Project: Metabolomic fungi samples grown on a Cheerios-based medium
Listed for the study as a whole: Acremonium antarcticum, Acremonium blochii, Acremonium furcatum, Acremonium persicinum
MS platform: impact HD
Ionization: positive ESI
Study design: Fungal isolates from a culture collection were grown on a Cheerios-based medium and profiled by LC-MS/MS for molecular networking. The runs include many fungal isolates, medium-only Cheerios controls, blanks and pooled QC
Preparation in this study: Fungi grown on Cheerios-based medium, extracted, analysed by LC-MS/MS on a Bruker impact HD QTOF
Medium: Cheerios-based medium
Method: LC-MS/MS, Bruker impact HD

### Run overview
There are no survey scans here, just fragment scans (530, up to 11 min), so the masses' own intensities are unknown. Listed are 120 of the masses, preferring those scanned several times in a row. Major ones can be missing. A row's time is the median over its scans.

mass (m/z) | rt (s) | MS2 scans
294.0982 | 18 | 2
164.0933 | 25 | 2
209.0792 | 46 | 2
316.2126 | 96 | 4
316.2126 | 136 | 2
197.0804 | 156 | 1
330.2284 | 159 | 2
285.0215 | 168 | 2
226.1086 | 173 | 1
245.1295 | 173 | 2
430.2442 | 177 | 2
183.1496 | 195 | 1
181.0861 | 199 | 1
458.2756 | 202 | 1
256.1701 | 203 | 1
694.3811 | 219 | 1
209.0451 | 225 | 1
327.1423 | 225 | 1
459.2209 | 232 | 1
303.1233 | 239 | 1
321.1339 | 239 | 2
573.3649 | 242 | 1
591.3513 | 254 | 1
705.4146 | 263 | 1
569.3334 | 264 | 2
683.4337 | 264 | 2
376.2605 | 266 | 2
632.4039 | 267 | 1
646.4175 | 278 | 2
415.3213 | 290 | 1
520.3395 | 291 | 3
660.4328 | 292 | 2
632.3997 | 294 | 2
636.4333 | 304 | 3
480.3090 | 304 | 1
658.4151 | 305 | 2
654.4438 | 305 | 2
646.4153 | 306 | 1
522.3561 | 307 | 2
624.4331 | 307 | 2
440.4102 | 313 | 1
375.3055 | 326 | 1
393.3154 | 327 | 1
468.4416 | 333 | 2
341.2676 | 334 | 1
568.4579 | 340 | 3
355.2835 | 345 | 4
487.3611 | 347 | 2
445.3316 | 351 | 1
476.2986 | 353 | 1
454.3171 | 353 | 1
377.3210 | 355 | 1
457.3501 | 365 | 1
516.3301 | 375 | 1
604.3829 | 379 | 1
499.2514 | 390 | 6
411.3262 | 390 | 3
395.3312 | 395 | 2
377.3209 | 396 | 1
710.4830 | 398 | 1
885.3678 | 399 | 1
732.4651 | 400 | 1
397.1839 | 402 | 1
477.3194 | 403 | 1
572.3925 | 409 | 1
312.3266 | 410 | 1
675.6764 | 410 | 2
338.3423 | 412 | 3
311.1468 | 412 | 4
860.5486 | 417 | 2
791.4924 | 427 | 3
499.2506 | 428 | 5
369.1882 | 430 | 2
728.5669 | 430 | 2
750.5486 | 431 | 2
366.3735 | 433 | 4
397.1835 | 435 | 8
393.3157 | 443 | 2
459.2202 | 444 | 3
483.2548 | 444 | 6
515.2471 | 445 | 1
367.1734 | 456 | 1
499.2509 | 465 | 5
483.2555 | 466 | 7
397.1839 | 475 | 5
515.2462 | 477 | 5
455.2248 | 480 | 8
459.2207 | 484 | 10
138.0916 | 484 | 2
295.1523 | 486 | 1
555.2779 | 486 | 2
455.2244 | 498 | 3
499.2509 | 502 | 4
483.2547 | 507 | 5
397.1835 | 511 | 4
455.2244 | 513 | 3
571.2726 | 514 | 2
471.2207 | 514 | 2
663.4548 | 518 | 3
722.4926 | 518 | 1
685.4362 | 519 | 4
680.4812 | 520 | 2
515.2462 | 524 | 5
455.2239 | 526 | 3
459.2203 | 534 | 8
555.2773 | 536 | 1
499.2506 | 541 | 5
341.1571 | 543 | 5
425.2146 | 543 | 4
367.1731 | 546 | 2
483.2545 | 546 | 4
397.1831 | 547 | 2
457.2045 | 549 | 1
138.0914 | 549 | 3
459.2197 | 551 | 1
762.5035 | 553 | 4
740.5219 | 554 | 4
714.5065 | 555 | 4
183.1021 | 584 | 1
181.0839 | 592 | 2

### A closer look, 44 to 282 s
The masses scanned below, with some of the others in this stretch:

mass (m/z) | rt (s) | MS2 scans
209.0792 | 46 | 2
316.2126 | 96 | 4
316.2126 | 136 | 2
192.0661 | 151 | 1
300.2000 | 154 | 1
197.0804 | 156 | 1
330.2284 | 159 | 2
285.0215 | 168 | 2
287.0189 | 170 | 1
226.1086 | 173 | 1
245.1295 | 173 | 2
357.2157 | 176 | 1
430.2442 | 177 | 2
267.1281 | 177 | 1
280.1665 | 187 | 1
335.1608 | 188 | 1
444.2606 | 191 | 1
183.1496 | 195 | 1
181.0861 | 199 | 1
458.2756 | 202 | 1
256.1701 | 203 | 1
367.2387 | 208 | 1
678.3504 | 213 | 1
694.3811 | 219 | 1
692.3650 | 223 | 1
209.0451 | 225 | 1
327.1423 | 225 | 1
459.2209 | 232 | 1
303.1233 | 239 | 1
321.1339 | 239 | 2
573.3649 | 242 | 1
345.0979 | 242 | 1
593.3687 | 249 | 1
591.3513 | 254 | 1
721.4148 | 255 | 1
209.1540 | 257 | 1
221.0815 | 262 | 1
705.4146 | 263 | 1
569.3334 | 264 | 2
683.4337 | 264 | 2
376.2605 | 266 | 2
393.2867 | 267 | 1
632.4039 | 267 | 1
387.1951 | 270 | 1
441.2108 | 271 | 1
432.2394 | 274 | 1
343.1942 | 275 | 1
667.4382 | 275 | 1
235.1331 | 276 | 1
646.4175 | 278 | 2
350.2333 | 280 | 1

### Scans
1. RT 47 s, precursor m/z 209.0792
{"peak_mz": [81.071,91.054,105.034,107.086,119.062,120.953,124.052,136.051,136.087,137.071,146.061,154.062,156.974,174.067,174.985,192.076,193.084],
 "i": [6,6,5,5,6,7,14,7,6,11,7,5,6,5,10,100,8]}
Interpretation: Small ions: 136.087 C7H10N3+, 91.054 C7H7+, 81.071 C6H9+. Formula: undetermined. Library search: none.

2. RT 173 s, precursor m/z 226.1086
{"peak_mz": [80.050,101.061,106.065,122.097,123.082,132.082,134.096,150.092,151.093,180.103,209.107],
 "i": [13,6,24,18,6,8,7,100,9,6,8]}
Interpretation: C11H16NO4+; most likely C11H15NO4 as [M+H]+. No structure assigned.
Fragment ions:
  80.050 = C5H6N+
  106.065 = C7H8N+
  122.097 = C8H12N+
  134.096 = C9H12N+ (C2H4O4 lost)
  150.092 = C9H12NO+ (C2H4O3 lost)
  180.103 = C10H14NO2+ (CH2O2 lost)
Ranked candidates for C11H15NO4 [M+H]+:
  O=C(O)CCCCn1cccc1C(=O)CO (in silico) (0.13)
  something else (0.87)

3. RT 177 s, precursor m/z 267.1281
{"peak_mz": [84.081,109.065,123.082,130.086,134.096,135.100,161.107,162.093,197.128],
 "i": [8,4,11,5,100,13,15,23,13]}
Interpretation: Small ions: 134.096 C9H12N+, 84.081 C5H10N+. Tentative formulas, best first: C12H19N4OS+ 0.11. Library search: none.

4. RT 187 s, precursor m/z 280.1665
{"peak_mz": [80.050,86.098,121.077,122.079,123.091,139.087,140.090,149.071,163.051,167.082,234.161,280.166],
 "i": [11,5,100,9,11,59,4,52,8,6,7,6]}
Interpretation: C14H22N3O3+; most likely C14H21N3O3 as [M+H]+. No structure assigned. Likely class: Carboxylic acids and derivatives.
Fragment ions:
  80.050 = C5H6N+
  121.077 = C7H9N2+
  139.087 = C7H11N2O+
  149.071 = C8H9N2O+
  163.051 = C8H7N2O2+
  167.082 = C8H11N2O2+
  234.161 = C13H20N3O+ (CH2O2 lost)
  280.166 = C14H22N3O3+ (precursor)
Ranked candidates for C14H21N3O3 [M+H]+:
  Cc1nc(C)c(C(=O)NC(CC(C)C)C(=O)O)nc1C (0.07)
  CCC(C)C(NC(=O)c1nc(C)c(C)nc1C)C(=O)O (0.04)
  something else (0.89)

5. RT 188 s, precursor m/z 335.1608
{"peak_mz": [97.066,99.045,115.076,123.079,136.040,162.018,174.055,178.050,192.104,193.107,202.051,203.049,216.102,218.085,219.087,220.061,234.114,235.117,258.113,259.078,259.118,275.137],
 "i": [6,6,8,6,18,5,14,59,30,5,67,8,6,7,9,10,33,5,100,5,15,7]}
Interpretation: Tentatively TDP-2, CC(=O)NC(CO)CC(=O)c1ccc2c(c1N)C(=O)CC(C)(C)O2 or a related isomer (C17H22N2O5, [M+H]+). Likely class: Benzopyrans.
Fragment ions:
  99.045 = C5H7O2+
  115.076 = C6H11O2+
  136.040 = C7H6NO2+
  174.055 = C10H8NO2+
  178.050 = C9H8NO3+
  202.051 = C11H8NO3+
  216.102 = C13H14NO2+
  220.061 = C11H10NO4+
  234.114 = C13H16NO3+
  258.113 = C15H16NO3+ (C2H7NO2 lost)
Ranked candidates for C17H22N2O5 [M+H]+:
  TDP-2, CC(=O)NC(CO)CC(=O)c1ccc2c(c1N)C(=O)CC(C)(C)O2 (0.36)
  CC(=O)OCC(N)CC(=O)c1ccc2c(c1N)C(=O)CC(C)(C)O2 (in silico) (0.05)
  CC(=O)NCC(O)CC(=O)c1ccc2c(c1N)C(=O)CC(C)(C)O2 (in silico) (0.04)
  something else (0.55)

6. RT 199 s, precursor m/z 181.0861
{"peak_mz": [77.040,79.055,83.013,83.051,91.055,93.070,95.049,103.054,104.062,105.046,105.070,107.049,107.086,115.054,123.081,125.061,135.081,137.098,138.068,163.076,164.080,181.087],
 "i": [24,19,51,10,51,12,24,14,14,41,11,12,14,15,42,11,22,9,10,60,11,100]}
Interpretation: C10H13O3+; most likely C10H12O3 as [M+H]+. No structure assigned.
Fragment ions:
  77.040 = C6H5+
  79.055 = C6H7+
  83.013 = C4H3O2+ (C6H10O lost)
  91.055 = C7H7+ (C3H6O3 lost)
  93.070 = C7H9+ (C3H4O3 lost)
  95.049 = C6H7O+ (C4H6O2 lost)
  103.054 = C8H7+ (C2H6O3 lost)
  104.062 = C8H8+•
  105.070 = C8H9+ (C2H4O3 lost)
  107.086 = C8H11+ (C2H2O3 lost)
  115.054 = C9H7+
  135.081 = C9H11O+ (CH2O2 lost)
  138.068 = C8H10O2+•
  163.076 = C10H11O2+ (H2O lost)
  181.087 = C10H13O3+ (precursor)
Ranked candidates for C10H12O3 [M+H]+:
  desmethylnectriapyrone, CC=C(C)c1cc(O)c(C)c(=O)o1 (0.21)
  6-ethyl-2,4-dihydroxy-3-methylbenzaldehyde, CCc1cc(O)c(C)c(O)c1C=O (0.05)
  something else (0.74)

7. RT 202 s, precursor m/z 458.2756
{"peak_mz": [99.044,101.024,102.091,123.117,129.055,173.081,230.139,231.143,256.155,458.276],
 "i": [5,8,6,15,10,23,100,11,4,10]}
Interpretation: C23H40NO8+; most likely C23H39NO8 as [M+H]+. No structure assigned. Likely class: Carboxylic acids and derivatives.
Fragment ions:
  99.044 = C5H7O2+
  101.024 = C4H5O3+
  102.091 = C5H12NO+
  123.117 = C9H15+
  129.055 = C6H9O3+
  173.081 = C8H13O4+
  230.139 = C11H20NO4+
  256.155 = C13H22NO4+
  458.276 = C23H40NO8+ (precursor)
Ranked candidates for C23H39NO8 [M+H]+:
  CCOC(=O)CCC(=O)OCCN1C(C)(C)CC(OC(=O)CCC(=O)OCC)CC1(C)C (in silico) (0.22)
  something else (0.78)

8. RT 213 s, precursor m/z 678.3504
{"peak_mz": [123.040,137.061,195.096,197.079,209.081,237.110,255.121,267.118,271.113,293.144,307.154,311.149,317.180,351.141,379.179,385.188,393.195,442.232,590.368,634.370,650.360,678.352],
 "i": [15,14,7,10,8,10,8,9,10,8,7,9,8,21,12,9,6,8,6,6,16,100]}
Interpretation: Formula: undetermined. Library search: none.

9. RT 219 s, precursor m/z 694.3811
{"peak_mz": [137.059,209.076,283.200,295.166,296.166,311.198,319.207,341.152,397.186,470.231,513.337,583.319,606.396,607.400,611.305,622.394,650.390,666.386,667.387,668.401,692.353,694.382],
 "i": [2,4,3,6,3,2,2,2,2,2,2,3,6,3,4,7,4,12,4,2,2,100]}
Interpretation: Losses from the precursor: CO to 666.386, CO2 to 650.390. Formula: undetermined. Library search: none.

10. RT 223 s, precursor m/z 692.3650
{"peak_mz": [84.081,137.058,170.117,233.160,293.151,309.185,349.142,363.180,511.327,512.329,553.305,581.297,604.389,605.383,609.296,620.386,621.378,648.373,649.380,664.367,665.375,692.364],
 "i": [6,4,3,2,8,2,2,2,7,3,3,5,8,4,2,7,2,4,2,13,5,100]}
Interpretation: Losses from the precursor: CO to 664.367, CO2 to 648.373. Small ions: 84.081 C5H10N+. Formula: undetermined. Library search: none.

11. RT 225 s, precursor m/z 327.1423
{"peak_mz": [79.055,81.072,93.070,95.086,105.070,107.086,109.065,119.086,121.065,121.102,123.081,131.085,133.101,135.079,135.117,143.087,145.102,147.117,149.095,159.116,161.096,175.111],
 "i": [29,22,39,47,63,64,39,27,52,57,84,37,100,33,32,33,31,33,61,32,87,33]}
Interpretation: Small ions: 159.116 C12H15+, 147.117 C11H15+, 145.102 C11H13+, 143.087 C11H11+, 135.117 C10H15+, 133.101 C10H13+, 131.085 C10H11+, 121.102 C9H13+, 119.086 C9H11+, 107.086 C8H11+, 105.070 C8H9+, 95.086 C7H11+, 93.070 C7H9+, 79.055 C6H7+. Tentative formulas, best first: C16H23O7+ 0.18; C14H24NaO7+ 0.08. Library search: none.

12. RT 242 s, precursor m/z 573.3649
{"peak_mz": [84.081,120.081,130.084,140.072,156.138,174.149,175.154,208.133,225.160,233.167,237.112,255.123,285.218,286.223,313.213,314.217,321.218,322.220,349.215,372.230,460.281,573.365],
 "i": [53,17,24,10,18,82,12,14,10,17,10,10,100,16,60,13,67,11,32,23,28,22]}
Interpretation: [M+H]+ of C31H48N4O6; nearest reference CCC(C)C1NC(=O)C(Cc2ccccc2)NC(=O)C(CCCCCC(O)C(C)O)NC(=O)C2CCCCN2C1=O, or a close isomer. Belongs to Organic acids and derivatives > Carboxylic acids and derivatives.
Fragment ions:
  84.081 = C5H10N+
  120.081 = C8H10N+
  140.072 = C7H10NO2+
  156.138 = C9H18NO+
  174.149 = C9H20NO2+
  208.133 = C12H18NO2+
  225.160 = C12H21N2O2+
  233.167 = C14H21N2O+
  285.218 = C15H29N2O3+
  313.213 = C16H29N2O4+
  321.218 = C18H29N2O3+
  372.230 = C21H30N3O3+
  460.281 = C25H38N3O5+
  573.365 = C31H49N4O6+ (precursor)

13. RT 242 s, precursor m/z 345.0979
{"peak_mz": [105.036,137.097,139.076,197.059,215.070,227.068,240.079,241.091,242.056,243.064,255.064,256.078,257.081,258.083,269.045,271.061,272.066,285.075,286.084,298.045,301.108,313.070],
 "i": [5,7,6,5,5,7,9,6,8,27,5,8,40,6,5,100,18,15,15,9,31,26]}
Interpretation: C18H16O7, [M+H]+: Trypacidin or an isomer (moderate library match). COc1cc(C)cc2c1C(=O)C1(O2)C(OC)=CC(=O)C=C1C(=O)OC. Belongs to Organoheterocyclic compounds / Benzofurans.
Fragment ions:
  255.064 = C15H11O4+ (C3H6O3 lost)
  257.081 = C15H13O4+ (C3H4O3 lost)
  269.045 = C15H9O5+ (C3H8O2 lost)
  271.061 = C15H11O5+ (C3H6O2 lost)
  285.075 = C16H13O5+ (C2H4O2 lost)
  286.084 = C16H14O5+•
  301.108 = C17H17O5+ (CO2 lost)
  313.070 = C17H13O6+ (CH4O lost)

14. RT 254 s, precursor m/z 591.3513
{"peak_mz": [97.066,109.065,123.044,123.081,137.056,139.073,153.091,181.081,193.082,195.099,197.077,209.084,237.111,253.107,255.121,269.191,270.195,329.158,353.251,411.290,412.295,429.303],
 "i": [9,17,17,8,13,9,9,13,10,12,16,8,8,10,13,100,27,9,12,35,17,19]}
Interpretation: Ion formula C33H51O9+; adduct and structure open. Likely class: Steroids and steroid derivatives. A better scan would help confirm this.
Fragment ions:
  97.066 = C6H9O+
  109.065 = C7H9O+
  153.091 = C9H13O2+
  253.107 = C13H17O5+
  269.191 = C19H25O+
  329.158 = C16H25O7+
  411.290 = C27H39O3+
  429.303 = C27H41O4+

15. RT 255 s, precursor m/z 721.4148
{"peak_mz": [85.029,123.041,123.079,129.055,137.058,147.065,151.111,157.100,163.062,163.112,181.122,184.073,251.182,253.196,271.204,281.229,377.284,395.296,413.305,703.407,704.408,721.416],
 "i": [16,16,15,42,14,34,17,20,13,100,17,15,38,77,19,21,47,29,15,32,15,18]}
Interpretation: Tentative composition C39H61O12+.
Fragment ions:
  85.029 = C4H5O2+
  129.055 = C6H9O3+
  147.065 = C6H11O4+
  151.111 = C10H15O+
  163.112 = C11H15O+
  181.122 = C11H17O2+
  253.196 = C19H25+
  377.284 = C27H37O+
  395.296 = C27H39O2+
  413.305 = C27H41O3+
  703.407 = C39H59O11+ (H2O lost)
  721.416 = C39H61O12+ (precursor)

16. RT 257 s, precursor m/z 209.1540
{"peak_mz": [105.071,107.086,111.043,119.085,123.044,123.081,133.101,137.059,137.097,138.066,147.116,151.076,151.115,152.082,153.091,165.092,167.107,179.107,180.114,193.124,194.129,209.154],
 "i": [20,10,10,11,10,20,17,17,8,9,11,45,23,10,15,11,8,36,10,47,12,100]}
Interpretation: C13H21O2+; most likely C13H20O2 as [M+H]+. No structure assigned.
Fragment ions:
  105.071 = C8H9+
  107.086 = C8H11+
  119.085 = C9H11+ (C4H10O2 lost)
  133.101 = C10H13+ (C3H8O2 lost)
  137.097 = C9H13O+ (C4H8O lost)
  151.076 = C9H11O2+ (C4H10 lost)
  153.091 = C9H13O2+ (C4H8 lost)
  165.092 = C10H13O2+ (C3H8 lost)
  167.107 = C10H15O2+ (C3H6 lost)
  179.107 = C11H15O2+ (C2H6 lost)
  180.114 = C11H16O2+•
  193.124 = C12H17O2+ (CH4 lost)
  209.154 = C13H21O2+ (precursor)

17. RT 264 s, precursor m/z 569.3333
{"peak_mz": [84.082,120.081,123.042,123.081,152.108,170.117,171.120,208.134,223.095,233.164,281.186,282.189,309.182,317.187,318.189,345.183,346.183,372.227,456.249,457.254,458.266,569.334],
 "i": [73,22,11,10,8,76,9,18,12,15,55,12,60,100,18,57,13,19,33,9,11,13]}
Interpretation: Tentatively CCC(C)C1NC(=O)C(Cc2ccccc2)NC(=O)C(CCCCCC(=O)C2CO2)NC(=O)C2CCCCN2C1=O or a related isomer (C31H44N4O6, [M+H]+). Likely class: Carboxylic acids and derivatives.
Fragment ions:
  84.082 = C5H10N+
  120.081 = C8H10N+
  152.108 = C9H14NO+
  170.117 = C9H16NO2+
  208.134 = C12H18NO2+
  233.164 = C14H21N2O+
  281.186 = C15H25N2O3+
  309.182 = C16H25N2O4+
  317.187 = C18H25N2O3+
  345.183 = C19H25N2O4+
  346.183 = C23H24NO2+
  456.249 = C25H34N3O5+
  458.266 = C25H36N3O5+
  569.334 = C31H45N4O6+ (precursor)

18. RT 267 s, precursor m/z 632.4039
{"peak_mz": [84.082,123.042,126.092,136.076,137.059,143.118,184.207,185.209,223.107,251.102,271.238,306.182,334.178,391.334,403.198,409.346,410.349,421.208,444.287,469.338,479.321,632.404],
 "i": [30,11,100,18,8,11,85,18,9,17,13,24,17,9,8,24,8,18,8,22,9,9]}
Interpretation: Small ions: 84.082 C5H10N+. Formula: undetermined. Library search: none.

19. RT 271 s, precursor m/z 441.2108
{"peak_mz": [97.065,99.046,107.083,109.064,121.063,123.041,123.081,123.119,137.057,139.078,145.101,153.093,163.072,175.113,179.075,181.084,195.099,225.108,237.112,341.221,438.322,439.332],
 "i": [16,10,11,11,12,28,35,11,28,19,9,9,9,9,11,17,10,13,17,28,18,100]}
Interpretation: Tentative composition C20H34NaO9+. A better scan would help confirm this.

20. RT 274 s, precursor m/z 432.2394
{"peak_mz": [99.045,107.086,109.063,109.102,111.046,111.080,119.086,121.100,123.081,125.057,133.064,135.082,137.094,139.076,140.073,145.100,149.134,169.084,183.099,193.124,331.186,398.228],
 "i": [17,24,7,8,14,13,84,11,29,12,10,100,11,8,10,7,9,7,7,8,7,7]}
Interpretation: Ion formula C24H34NO6+; adduct and structure open.
Fragment ions:
  99.045 = C5H7O2+
  107.086 = C8H11+
  109.102 = C8H13+
  111.080 = C7H11O+
  119.086 = C9H11+
  133.064 = C9H9O+
  135.082 = C9H11O+
  139.076 = C8H11O2+
  193.124 = C12H17O2+

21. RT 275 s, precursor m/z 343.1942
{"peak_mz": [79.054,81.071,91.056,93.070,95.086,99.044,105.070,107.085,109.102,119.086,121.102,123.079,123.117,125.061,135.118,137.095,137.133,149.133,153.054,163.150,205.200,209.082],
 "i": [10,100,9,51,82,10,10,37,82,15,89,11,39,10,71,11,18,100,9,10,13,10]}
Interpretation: Tentative composition C18H31O4S+.
Fragment ions:
  79.054 = C6H7+
  81.071 = C6H9+
  93.070 = C7H9+
  95.086 = C7H11+
  99.044 = C5H7O2+
  105.070 = C8H9+
  107.085 = C8H11+
  109.102 = C8H13+
  119.086 = C9H11+
  121.102 = C9H13+
  123.117 = C9H15+
  125.061 = C7H9O2+
  135.118 = C10H15+
  137.095 = C9H13O+
  137.133 = C10H17+
  149.133 = C11H17+

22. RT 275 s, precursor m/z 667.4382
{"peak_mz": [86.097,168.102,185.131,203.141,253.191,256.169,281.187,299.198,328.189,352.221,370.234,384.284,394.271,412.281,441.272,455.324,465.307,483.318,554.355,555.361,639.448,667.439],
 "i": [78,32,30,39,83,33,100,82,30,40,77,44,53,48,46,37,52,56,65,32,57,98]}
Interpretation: Small ions: 86.097 C5H12N+. Formula: undetermined. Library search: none.

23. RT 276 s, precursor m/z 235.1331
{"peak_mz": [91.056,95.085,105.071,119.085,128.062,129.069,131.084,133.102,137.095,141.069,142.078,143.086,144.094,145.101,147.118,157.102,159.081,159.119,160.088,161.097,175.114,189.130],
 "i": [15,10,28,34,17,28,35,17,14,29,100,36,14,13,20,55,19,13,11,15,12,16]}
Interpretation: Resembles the [M+H-H2O]+ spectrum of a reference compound (C=C1C(=O)OC2C1CCC(C)C1(CCC(=O)O1)C2(C)O, m/z 263.1278); the precursor differs by -CO. That gives C14H19O3+. The link is tentative.
Fragment ions:
  105.071 = C8H9+
  119.085 = C9H11+
  128.062 = C10H8+•
  133.102 = C10H13+
  141.069 = C11H9+
  142.078 = C11H10+•
  143.086 = C11H11+ (C3H8O3 lost)
  144.094 = C11H12+•
  145.101 = C11H13+ (C3H6O3 lost)
  157.102 = C12H13+ (C2H6O3 lost)
  159.081 = C11H11O+ (C3H8O2 lost)
  161.097 = C11H13O+ (C3H6O2 lost)

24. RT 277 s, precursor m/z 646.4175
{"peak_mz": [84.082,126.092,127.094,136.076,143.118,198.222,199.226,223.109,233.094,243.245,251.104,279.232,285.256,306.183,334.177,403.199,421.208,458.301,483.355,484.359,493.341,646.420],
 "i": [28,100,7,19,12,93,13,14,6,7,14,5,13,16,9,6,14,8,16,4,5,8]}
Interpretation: Small ions: 143.118 C7H15N2O+, 84.082 C5H10N+. Formula: undetermined. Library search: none.

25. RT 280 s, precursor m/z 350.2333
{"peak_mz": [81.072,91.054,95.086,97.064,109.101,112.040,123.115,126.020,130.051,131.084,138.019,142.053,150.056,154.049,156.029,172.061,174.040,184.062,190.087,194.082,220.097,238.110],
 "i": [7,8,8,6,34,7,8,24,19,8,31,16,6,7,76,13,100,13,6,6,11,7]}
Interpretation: C20H32NO4+; most likely C20H31NO4 as [M+H]+. No structure assigned.
Fragment ions:
  91.054 = C7H7+
  95.086 = C7H11+
  97.064 = C6H9O+
  109.101 = C8H13+
  112.040 = C5H6NO2+
  126.020 = C5H4NO3+
  130.051 = C5H8NO3+
  138.019 = C6H4NO3+
  150.056 = C8H8NO2+
  156.029 = C6H6NO4+
  172.061 = C7H10NO4+
  184.062 = C8H10NO4+
  190.087 = C11H12NO2+
  194.082 = C10H12NO3+
  220.097 = C12H14NO3+

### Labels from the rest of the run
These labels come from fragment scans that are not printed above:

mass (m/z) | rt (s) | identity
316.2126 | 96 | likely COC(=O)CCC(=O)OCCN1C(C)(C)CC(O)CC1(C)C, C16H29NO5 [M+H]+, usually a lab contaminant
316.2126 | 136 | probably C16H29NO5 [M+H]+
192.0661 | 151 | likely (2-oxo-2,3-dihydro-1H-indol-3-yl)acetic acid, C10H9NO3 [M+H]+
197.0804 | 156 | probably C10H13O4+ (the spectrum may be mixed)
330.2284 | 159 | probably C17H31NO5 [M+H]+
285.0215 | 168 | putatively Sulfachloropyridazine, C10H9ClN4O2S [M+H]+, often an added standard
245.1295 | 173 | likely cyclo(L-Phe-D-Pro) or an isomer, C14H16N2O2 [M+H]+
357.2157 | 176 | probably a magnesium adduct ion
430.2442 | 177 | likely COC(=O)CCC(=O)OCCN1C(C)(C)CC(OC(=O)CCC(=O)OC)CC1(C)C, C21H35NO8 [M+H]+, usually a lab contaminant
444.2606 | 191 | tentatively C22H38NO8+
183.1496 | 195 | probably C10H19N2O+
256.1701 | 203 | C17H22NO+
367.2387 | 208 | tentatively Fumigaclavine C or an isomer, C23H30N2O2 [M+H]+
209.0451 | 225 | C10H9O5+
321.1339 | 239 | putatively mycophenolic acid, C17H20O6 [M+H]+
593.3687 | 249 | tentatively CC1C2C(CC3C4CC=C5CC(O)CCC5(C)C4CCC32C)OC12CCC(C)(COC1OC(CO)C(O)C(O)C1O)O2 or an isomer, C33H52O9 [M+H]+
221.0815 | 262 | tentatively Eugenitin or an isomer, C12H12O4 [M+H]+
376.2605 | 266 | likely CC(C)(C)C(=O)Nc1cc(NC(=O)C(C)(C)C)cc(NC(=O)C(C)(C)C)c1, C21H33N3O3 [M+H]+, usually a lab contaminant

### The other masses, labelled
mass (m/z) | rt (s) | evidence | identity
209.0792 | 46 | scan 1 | no label
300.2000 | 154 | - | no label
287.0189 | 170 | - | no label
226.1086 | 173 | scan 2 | probably C11H15NO4 [M+H]+
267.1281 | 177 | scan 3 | no label
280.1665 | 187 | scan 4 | probably C14H21N3O3 [M+H]+
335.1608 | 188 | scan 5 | tentatively TDP-2 or an isomer, C17H22N2O5 [M+H]+
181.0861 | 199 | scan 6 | probably C10H12O3 [M+H]+
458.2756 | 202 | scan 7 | probably C23H39NO8 [M+H]+
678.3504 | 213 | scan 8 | no label
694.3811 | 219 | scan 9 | no label
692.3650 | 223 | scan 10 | no label
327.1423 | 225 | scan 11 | no label
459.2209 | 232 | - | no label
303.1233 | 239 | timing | probably [M+H-H2O]+ of the molecule that gives 321.1339 (putatively mycophenolic acid)
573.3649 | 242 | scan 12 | tentatively CCC(C)C1NC(=O)C(Cc2ccccc2)NC(=O)C(CCCCCC(O)C(C)O)NC(=O)C2CCCCN2C1=O or an isomer, C31H48N4O6 [M+H]+
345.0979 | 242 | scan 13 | tentatively Trypacidin or an isomer, C18H16O7 [M+H]+
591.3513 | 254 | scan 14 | probably C33H51O9+
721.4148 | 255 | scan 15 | tentatively C39H61O12+
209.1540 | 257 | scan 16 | probably C13H20O2 [M+H]+
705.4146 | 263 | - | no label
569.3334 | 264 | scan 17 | tentatively CCC(C)C1NC(=O)C(Cc2ccccc2)NC(=O)C(CCCCCC(=O)C2CO2)NC(=O)C2CCCCN2C1=O or an isomer, C31H44N4O6 [M+H]+
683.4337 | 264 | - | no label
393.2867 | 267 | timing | probably [M+NH4]+ of the molecule that gives 376.2605 (C21H33N3O3), usually a lab contaminant
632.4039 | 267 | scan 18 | no label
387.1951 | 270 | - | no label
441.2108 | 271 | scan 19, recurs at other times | tentatively C20H34NaO9+ (perhaps background, or a peak's tail)
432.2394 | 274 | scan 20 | C24H34NO6+
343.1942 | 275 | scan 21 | tentatively C18H31O4S+
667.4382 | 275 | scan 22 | no label
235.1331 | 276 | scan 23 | C14H19O3+
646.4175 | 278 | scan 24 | no label
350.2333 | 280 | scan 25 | probably C20H31NO4 [M+H]+

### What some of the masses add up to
- At 239 s, 2 masses probably come from one molecule, putatively mycophenolic acid (C17H20O6): 321.1339 [M+H]+ and 303.1233 [M+H-H2O]+.
- At 266 s, 2 masses probably come from one molecule, likely CC(C)(C)C(=O)Nc1cc(NC(=O)C(C)(C)C)cc(NC(=O)C(C)(C)C)c1 (C21H33N3O3), usually a lab contaminant: 376.2605 [M+H]+ and 393.2867 [M+NH4]+.